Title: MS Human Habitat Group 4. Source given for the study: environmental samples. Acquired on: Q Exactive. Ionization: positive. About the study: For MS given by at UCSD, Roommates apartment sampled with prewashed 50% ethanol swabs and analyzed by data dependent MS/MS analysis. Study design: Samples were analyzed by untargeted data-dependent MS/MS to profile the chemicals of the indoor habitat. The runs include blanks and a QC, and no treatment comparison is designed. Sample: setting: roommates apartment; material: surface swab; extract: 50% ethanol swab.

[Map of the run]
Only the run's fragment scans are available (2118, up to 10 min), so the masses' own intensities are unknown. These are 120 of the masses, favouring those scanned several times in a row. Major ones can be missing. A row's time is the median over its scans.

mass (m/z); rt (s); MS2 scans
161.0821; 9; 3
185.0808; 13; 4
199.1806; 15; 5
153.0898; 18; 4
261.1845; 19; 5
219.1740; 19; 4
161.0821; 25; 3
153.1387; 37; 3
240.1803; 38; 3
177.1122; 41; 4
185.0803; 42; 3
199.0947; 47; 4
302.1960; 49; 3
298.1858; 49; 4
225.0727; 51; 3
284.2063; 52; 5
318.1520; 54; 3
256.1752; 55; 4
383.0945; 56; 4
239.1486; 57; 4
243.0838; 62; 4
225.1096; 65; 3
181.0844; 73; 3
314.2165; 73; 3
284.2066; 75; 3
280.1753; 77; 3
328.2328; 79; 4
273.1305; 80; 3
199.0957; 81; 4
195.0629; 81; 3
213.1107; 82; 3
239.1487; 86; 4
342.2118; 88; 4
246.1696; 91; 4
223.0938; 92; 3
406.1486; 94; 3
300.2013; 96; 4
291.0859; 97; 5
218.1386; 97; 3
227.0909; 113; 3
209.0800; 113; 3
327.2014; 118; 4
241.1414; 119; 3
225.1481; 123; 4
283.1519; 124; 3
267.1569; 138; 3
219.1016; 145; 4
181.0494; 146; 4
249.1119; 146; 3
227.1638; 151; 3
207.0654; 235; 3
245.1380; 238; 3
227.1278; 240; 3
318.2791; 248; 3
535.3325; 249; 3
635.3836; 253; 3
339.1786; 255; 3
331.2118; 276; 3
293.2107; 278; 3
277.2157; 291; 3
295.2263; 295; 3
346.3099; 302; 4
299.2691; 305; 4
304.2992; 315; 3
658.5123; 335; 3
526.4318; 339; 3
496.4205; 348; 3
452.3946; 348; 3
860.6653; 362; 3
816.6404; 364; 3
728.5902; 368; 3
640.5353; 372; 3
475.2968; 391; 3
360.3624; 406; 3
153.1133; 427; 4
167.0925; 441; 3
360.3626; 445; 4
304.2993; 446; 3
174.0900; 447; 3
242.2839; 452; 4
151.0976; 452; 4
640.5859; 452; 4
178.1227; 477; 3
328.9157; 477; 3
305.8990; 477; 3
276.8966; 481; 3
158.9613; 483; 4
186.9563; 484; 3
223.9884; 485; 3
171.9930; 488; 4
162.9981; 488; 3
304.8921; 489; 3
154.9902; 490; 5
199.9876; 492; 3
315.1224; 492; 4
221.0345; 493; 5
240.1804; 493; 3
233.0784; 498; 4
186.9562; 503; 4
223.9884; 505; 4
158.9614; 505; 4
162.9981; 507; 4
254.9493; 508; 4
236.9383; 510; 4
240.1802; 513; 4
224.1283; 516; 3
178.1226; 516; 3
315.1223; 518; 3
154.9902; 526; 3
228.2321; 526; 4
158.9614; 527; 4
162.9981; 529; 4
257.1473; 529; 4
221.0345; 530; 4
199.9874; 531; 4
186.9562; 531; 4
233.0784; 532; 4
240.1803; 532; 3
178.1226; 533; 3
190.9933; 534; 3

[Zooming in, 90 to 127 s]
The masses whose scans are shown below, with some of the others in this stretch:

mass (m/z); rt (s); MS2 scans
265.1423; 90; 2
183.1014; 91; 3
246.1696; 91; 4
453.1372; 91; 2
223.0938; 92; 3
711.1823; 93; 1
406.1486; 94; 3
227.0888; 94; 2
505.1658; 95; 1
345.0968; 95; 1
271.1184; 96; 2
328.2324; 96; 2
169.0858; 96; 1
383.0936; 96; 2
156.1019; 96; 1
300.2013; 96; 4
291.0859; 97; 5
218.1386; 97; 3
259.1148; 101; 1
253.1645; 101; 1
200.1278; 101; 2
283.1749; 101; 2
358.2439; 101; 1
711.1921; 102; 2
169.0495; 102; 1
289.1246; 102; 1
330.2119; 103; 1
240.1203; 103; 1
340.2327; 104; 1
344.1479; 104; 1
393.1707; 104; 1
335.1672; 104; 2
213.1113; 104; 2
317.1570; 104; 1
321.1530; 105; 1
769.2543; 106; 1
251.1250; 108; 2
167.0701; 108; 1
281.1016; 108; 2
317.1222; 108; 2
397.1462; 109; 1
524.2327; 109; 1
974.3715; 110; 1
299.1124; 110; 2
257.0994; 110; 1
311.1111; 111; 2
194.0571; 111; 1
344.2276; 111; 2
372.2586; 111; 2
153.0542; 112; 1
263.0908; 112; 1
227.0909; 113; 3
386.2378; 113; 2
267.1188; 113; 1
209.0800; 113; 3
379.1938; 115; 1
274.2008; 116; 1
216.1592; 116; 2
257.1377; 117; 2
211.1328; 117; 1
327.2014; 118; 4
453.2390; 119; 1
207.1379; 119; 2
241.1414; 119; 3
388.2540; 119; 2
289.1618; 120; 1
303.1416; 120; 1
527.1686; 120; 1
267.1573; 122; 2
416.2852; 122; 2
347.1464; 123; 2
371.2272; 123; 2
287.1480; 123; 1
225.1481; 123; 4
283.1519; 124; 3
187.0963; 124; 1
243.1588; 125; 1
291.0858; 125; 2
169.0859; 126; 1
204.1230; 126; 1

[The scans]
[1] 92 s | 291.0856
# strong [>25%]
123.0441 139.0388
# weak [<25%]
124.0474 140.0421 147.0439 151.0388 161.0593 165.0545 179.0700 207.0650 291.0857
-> Fragment formulas: 139.0388 C7H7O3+, 123.0441 C7H7O2+. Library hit: epicatechin; C15H14O6; [M+H]+; Oc1ccc(C2Oc3cc(O)cc(O)c3CC2O)cc1O. The spectrum does not separate it from 3`,4,4`,5,7-Pentahydroxyflavan (Oc1cc(O)c2c(c1)OC(c1ccc(O)c(O)c1)CC2O). (Phenylpropanoids and polyketides / Flavonoids)

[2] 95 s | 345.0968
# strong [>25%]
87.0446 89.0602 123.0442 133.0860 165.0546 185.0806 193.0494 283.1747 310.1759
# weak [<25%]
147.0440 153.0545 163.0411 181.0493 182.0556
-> Assigned ions: 193.0494 C10H9O4+, 165.0546 C9H9O3+, 123.0442 C7H7O2+, 89.0602 C4H9O2+. Ion C18H17O7+, likely [M+H]+ of C18H16O7; structure open. (p = 0.91)

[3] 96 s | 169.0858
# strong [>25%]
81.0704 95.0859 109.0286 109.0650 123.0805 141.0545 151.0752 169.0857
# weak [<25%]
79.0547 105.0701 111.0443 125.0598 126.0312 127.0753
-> Fragment formulas: 151.0752 C9H11O2+, 141.0545 C7H9O3+, 123.0805 C8H11O+, 95.0859 C7H11+. Ion formula C9H13O3+; adduct and structure open. (p = 1.00)

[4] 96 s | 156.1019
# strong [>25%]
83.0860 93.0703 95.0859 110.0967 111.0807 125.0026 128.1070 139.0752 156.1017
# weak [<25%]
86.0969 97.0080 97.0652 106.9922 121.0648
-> Assigned ions: 111.0807 C7H11O+, 83.0860 C6H11+. Ion formula C8H14NO2+; adduct and structure open. (p = 1.00)

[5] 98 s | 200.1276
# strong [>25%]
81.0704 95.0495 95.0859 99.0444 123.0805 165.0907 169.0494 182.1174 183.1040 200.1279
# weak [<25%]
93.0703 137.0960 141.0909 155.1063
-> Assigned ions: 182.1174 C10H16NO2+, 165.0907 C10H13O2+, 99.0444 C5H7O2+, 81.0704 C6H9+. Ion formula C10H18NO3+; adduct and structure open. (p = 1.00)

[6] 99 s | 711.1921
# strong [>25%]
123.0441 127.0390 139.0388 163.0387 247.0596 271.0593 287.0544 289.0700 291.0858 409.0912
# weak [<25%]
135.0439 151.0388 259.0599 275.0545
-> Fragment formulas: 291.0858 C15H15O6+, 247.0596 C13H11O5+, 163.0387 C9H7O3+, 139.0388 C7H7O3+, 127.0390 C6H7O3+, 123.0441 C7H7O2+. Ion C35H35O16+, likely [M+H]+ of C35H34O16; structure open. (p = 0.98). Class: Flavonoids.
Candidates for C35H34O16 [M+H]+, with the chance of each:
  Oc1cc(O)c2c(c1)OC(c1ccc(O)c(O)c1)C(OC1OCC(O)C(O)C1O)C2c1c(O)cc(O)c2c1OC(c1ccc(O)c(O)c1)C(O)C2 (in silico): 0.16
  Oc1cc(O)c2c(c1)OC(c1ccc(O)c(O)c1)C(O)C2c1c(OC2OCC(O)C(O)C2O)cc(O)c2c1OC(c1ccc(O)c(O)c1)C(O)C2: 0.06
  other: 0.78

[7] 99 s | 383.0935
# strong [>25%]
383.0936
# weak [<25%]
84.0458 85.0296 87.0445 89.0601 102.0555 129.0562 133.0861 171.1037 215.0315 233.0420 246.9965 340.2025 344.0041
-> By mass alone: 102.0555 C4H8NO2+, 89.0601 C4H9O2+, 87.0445 C4H7O2+.

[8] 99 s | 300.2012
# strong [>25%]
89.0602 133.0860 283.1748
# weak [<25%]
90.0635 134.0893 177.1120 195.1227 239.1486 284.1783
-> Fragment formulas: 283.1748 C12H27O7+, 89.0602 C4H9O2+. C12H26O7, seen as [M+NH4]+; assigned to Hexaethylene glycol, OCCOCCOCCOCCOCCOCCO. (p = 0.94). Class: Organooxygen compounds.
Candidates for C12H26O7 [M+NH4]+, with the chance of each:
  Hexaethylene glycol, OCCOCCOCCOCCOCCOCCO: 0.94
  other: 0.06

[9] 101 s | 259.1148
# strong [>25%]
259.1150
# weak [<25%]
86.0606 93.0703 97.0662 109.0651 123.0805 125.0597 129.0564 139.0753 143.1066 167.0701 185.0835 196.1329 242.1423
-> By mass alone: 123.0805 C8H11O+, 109.0651 C7H9O+, 93.0703 C7H9+.

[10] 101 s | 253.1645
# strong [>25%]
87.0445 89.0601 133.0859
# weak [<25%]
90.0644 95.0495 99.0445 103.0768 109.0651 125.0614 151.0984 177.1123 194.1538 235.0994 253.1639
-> Assigned ions: 89.0601 C4H9O2+, 87.0445 C4H7O2+. Ion C11H25O6+, likely [M+H]+ of C11H24O6; structure open. (p = 0.97) Class: Organooxygen compounds.

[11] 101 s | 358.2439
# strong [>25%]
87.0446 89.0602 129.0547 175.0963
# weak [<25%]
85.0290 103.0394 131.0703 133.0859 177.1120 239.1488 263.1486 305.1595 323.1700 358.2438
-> Ion formula probably C15H36NO8+. This ion alone may not settle the call. (p = 0.79)

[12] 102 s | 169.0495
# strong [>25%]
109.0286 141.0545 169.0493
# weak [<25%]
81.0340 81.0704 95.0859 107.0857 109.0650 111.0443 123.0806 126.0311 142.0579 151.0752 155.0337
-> Ion formula C8H9O4+; adduct and structure open. (p = 1.00)

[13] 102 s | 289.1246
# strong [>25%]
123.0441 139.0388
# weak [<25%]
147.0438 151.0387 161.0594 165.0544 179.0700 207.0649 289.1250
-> Formula candidates: C11H22NaO7+, score 0.19.

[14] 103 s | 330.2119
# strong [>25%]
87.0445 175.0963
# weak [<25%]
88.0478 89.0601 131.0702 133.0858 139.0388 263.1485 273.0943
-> Ion formula probably C13H32NO8+. This ion alone may not settle the call. (p = 0.82)

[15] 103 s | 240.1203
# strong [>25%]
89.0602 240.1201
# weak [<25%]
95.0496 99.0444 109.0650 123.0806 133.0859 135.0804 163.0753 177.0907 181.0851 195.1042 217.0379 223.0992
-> Ion formula probably C10H19NNaO4+. This ion alone may not settle the call. (p = 0.77)

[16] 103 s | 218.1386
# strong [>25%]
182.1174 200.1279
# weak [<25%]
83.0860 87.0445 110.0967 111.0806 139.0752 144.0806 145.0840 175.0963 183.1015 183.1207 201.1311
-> Fragments: 200.1279 C10H18NO3+, 182.1174 C10H16NO2+, 83.0860 C6H11+. Ion formula C10H20NO4+; adduct and structure open. (p = 1.00)

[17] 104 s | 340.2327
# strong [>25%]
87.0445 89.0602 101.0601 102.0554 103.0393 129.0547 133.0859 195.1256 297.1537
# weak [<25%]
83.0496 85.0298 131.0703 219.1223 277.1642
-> Ion formula C15H34NO7+; adduct and structure open. (p = 0.95)

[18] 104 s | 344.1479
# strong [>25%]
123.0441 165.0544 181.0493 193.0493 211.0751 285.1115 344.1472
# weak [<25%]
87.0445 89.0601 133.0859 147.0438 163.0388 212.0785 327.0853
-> Probably not a sample metabolite as such: calcium adduct ion, CaC13H26N3O5+. (p = 0.60)

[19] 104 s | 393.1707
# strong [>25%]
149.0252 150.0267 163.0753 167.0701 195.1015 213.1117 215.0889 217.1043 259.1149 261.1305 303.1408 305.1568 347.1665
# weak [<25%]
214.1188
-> Precursor loses CH2O2 to 347.1665, C5H8O4 to 261.1305.

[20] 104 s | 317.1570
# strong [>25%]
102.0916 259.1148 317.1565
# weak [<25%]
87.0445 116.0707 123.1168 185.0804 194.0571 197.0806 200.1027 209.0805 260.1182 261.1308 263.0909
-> Ion formula probably C13H26NaO7+. This ion alone may not settle the call. (p = 0.67)

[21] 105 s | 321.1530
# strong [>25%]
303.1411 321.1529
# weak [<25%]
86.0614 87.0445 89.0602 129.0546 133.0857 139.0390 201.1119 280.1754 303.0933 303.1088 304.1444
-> By mass alone: 89.0602 C4H9O2+, 87.0445 C4H7O2+.

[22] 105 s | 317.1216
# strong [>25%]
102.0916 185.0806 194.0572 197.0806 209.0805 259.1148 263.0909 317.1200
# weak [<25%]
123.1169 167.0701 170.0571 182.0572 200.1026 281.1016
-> Precursor loses 2 H2O to 281.1016, 3 H2O to 263.0909, C5H8O4 to 185.0806. By mass alone: 123.1169 C9H15+, 102.0916 C5H12NO+.

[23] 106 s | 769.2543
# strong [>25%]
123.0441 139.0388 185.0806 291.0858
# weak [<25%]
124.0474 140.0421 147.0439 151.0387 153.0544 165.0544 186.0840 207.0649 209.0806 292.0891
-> Peaks explained: 291.0858 C15H15O6+, 185.0806 C9H13O4+, 165.0544 C9H9O3+, 147.0439 C9H7O2+, 139.0388 C7H7O3+, 123.0441 C7H7O2+. Ion formula probably C35H45O19+. (p = 0.67)

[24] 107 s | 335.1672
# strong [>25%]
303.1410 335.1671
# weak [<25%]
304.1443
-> Precursor loses CH4O to 303.1410. Ion formula probably C13H28NaO8+. This ion alone may not settle the call. (p = 0.57)

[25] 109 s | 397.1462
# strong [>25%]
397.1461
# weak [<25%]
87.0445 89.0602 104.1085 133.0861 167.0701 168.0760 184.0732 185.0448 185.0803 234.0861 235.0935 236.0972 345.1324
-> Precursor loses C6H10O5 to 235.0935. Assigned product ions: 235.0935 C11H16NaO4+, 185.0448 C8H9O5+, 167.0701 C9H11O3+, 89.0602 C4H9O2+. Ion C17H26NaO9+, likely [M+Na]+ of C17H26O9; structure open. (p = 0.77).
Candidates for C17H26O9 [M+Na]+, with the chance of each:
  Dihydrosyringin, COc1cc(CCCO)cc(OC)c1OC1OC(CO)C(O)C(O)C1O: 0.25
  other: 0.75

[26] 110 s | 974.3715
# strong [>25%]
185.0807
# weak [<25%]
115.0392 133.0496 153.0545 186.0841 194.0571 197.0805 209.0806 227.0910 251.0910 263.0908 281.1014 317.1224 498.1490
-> Assigned product ions: 281.1014 C14H17O6+, 209.0806 C11H13O4+, 185.0807 C9H13O4+. Ion formula probably C40H64NO26+. (p = 0.67)

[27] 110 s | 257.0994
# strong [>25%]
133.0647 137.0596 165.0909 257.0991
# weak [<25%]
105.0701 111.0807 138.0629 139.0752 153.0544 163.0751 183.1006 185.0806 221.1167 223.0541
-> By mass alone: 111.0807 C7H11O+, 105.0701 C8H9+. Formula candidates: C10H18NaO6+, score 0.15.

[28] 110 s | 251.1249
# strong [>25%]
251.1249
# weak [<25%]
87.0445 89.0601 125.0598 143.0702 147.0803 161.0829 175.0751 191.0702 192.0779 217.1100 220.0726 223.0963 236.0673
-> Ion formula probably C12H20NaO4+. This scan alone may not settle the call.

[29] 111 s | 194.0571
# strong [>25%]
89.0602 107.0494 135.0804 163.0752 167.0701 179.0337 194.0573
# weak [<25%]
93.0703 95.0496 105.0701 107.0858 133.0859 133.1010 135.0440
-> By mass alone: 95.0496 C6H7O+, 89.0602 C4H9O2+.

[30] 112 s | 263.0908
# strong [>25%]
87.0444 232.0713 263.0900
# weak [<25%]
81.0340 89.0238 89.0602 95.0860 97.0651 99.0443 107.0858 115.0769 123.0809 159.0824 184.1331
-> Ion formula probably C14H15O5+. This ion alone may not settle the call.

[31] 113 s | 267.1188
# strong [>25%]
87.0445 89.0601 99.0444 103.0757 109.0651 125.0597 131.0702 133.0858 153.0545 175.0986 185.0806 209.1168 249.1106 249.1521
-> By mass alone: 109.0651 C7H9O+, 103.0757 C5H11O2+, 99.0444 C5H7O2+, 89.0601 C4H9O2+, 87.0445 C4H7O2+. Formula candidates: C9H19N2O7+, score 0.46.

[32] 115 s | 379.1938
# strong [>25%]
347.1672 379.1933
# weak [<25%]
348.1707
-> Precursor loses CH4O to 347.1672. Ion C15H32NaO9+, likely [M+Na]+ of C15H32O9; structure open. (p = 0.87) Class: Organooxygen compounds. This ion alone may not settle the call.

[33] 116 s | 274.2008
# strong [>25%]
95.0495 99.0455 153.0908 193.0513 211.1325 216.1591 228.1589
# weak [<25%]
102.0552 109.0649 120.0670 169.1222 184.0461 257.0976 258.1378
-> Precursor loses C2H6O to 228.1589. Ion formula probably C14H28NO4+. This scan alone may not settle the call.

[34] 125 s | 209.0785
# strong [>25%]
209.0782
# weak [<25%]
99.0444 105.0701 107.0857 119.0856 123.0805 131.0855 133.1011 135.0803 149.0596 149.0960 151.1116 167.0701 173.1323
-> Ion C9H14NaO4+, likely [M+Na]+ of C9H14O4; structure open. This ion alone may not settle the call. (p = 0.84)

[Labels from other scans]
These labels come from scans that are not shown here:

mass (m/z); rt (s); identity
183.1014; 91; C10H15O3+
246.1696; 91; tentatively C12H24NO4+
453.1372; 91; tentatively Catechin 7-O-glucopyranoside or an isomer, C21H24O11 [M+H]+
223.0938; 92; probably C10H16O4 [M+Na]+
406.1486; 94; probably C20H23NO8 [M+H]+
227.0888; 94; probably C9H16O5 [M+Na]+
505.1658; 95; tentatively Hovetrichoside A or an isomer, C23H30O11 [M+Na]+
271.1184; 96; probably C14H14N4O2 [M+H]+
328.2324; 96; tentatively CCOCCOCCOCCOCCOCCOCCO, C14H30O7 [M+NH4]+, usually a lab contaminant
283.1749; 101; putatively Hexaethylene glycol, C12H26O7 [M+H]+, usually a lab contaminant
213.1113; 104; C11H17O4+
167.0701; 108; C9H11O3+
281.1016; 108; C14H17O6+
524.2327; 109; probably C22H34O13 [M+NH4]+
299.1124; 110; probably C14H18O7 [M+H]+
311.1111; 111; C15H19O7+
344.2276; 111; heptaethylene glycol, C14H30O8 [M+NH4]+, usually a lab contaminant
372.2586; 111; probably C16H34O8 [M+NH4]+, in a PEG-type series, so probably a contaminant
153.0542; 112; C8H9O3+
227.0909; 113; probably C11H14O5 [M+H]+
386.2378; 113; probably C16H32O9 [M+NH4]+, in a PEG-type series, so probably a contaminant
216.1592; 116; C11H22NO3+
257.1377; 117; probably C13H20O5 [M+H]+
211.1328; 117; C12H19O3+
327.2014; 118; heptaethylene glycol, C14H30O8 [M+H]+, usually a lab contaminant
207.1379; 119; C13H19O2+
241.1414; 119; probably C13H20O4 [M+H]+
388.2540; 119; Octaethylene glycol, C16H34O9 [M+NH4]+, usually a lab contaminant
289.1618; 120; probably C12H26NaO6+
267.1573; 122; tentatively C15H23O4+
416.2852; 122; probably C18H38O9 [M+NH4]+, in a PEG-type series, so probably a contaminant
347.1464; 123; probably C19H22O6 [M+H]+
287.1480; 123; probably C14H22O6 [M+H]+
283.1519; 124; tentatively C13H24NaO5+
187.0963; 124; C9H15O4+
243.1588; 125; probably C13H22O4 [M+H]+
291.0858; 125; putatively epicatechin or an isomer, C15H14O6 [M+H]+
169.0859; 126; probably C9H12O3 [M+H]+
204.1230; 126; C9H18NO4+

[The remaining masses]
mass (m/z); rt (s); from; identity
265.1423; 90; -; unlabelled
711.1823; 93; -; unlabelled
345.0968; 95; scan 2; probably C18H16O7 [M+H]+
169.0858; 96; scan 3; C9H13O3+
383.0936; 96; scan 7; unlabelled
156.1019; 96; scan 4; C8H14NO2+
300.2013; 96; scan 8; Hexaethylene glycol, C12H26O7 [M+NH4]+, usually a lab contaminant
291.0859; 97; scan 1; putatively epicatechin or an isomer, C15H14O6 [M+H]+
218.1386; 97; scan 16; C10H20NO4+
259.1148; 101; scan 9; unlabelled
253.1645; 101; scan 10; probably C11H24O6 [M+H]+
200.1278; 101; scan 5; C10H18NO3+
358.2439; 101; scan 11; tentatively C15H36NO8+
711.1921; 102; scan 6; probably C35H34O16 [M+H]+
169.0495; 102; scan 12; C8H9O4+
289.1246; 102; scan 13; unlabelled
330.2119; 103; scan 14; tentatively C13H32NO8+
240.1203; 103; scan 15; tentatively C10H19NNaO4+
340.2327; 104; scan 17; C15H34NO7+
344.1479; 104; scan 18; probably a calcium adduct ion
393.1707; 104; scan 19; unlabelled
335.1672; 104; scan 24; tentatively C13H28NaO8+
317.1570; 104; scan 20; tentatively C13H26NaO7+
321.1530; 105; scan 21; unlabelled
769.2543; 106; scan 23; tentatively C35H45O19+
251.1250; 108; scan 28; tentatively C12H20NaO4+
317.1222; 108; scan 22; unlabelled
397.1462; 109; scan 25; probably C17H26O9 [M+Na]+
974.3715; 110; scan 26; tentatively C40H64NO26+
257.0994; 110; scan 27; unlabelled
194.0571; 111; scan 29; unlabelled
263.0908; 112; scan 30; tentatively C14H15O5+
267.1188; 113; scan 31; unlabelled
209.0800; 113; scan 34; probably C9H14O4 [M+Na]+
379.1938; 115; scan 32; probably C15H32O9 [M+Na]+
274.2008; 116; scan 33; tentatively C14H28NO4+
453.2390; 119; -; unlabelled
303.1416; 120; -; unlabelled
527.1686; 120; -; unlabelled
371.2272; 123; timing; probably [M+H]+ of the molecule that gives 388.2540 (Octaethylene glycol), usually a lab contaminant
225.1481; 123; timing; probably [M+H-H2O]+ of the molecule that gives 243.1588 (C13H22O4)

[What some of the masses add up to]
- At 119 s, 2 masses probably come from one molecule, Octaethylene glycol (C16H34O9), usually a lab contaminant: 388.2540 [M+NH4]+ and 371.2272 [M+H]+.
- At 125 s, 2 masses probably come from one molecule, C13H22O4: 243.1588 [M+H]+ and 225.1481 [M+H-H2O]+.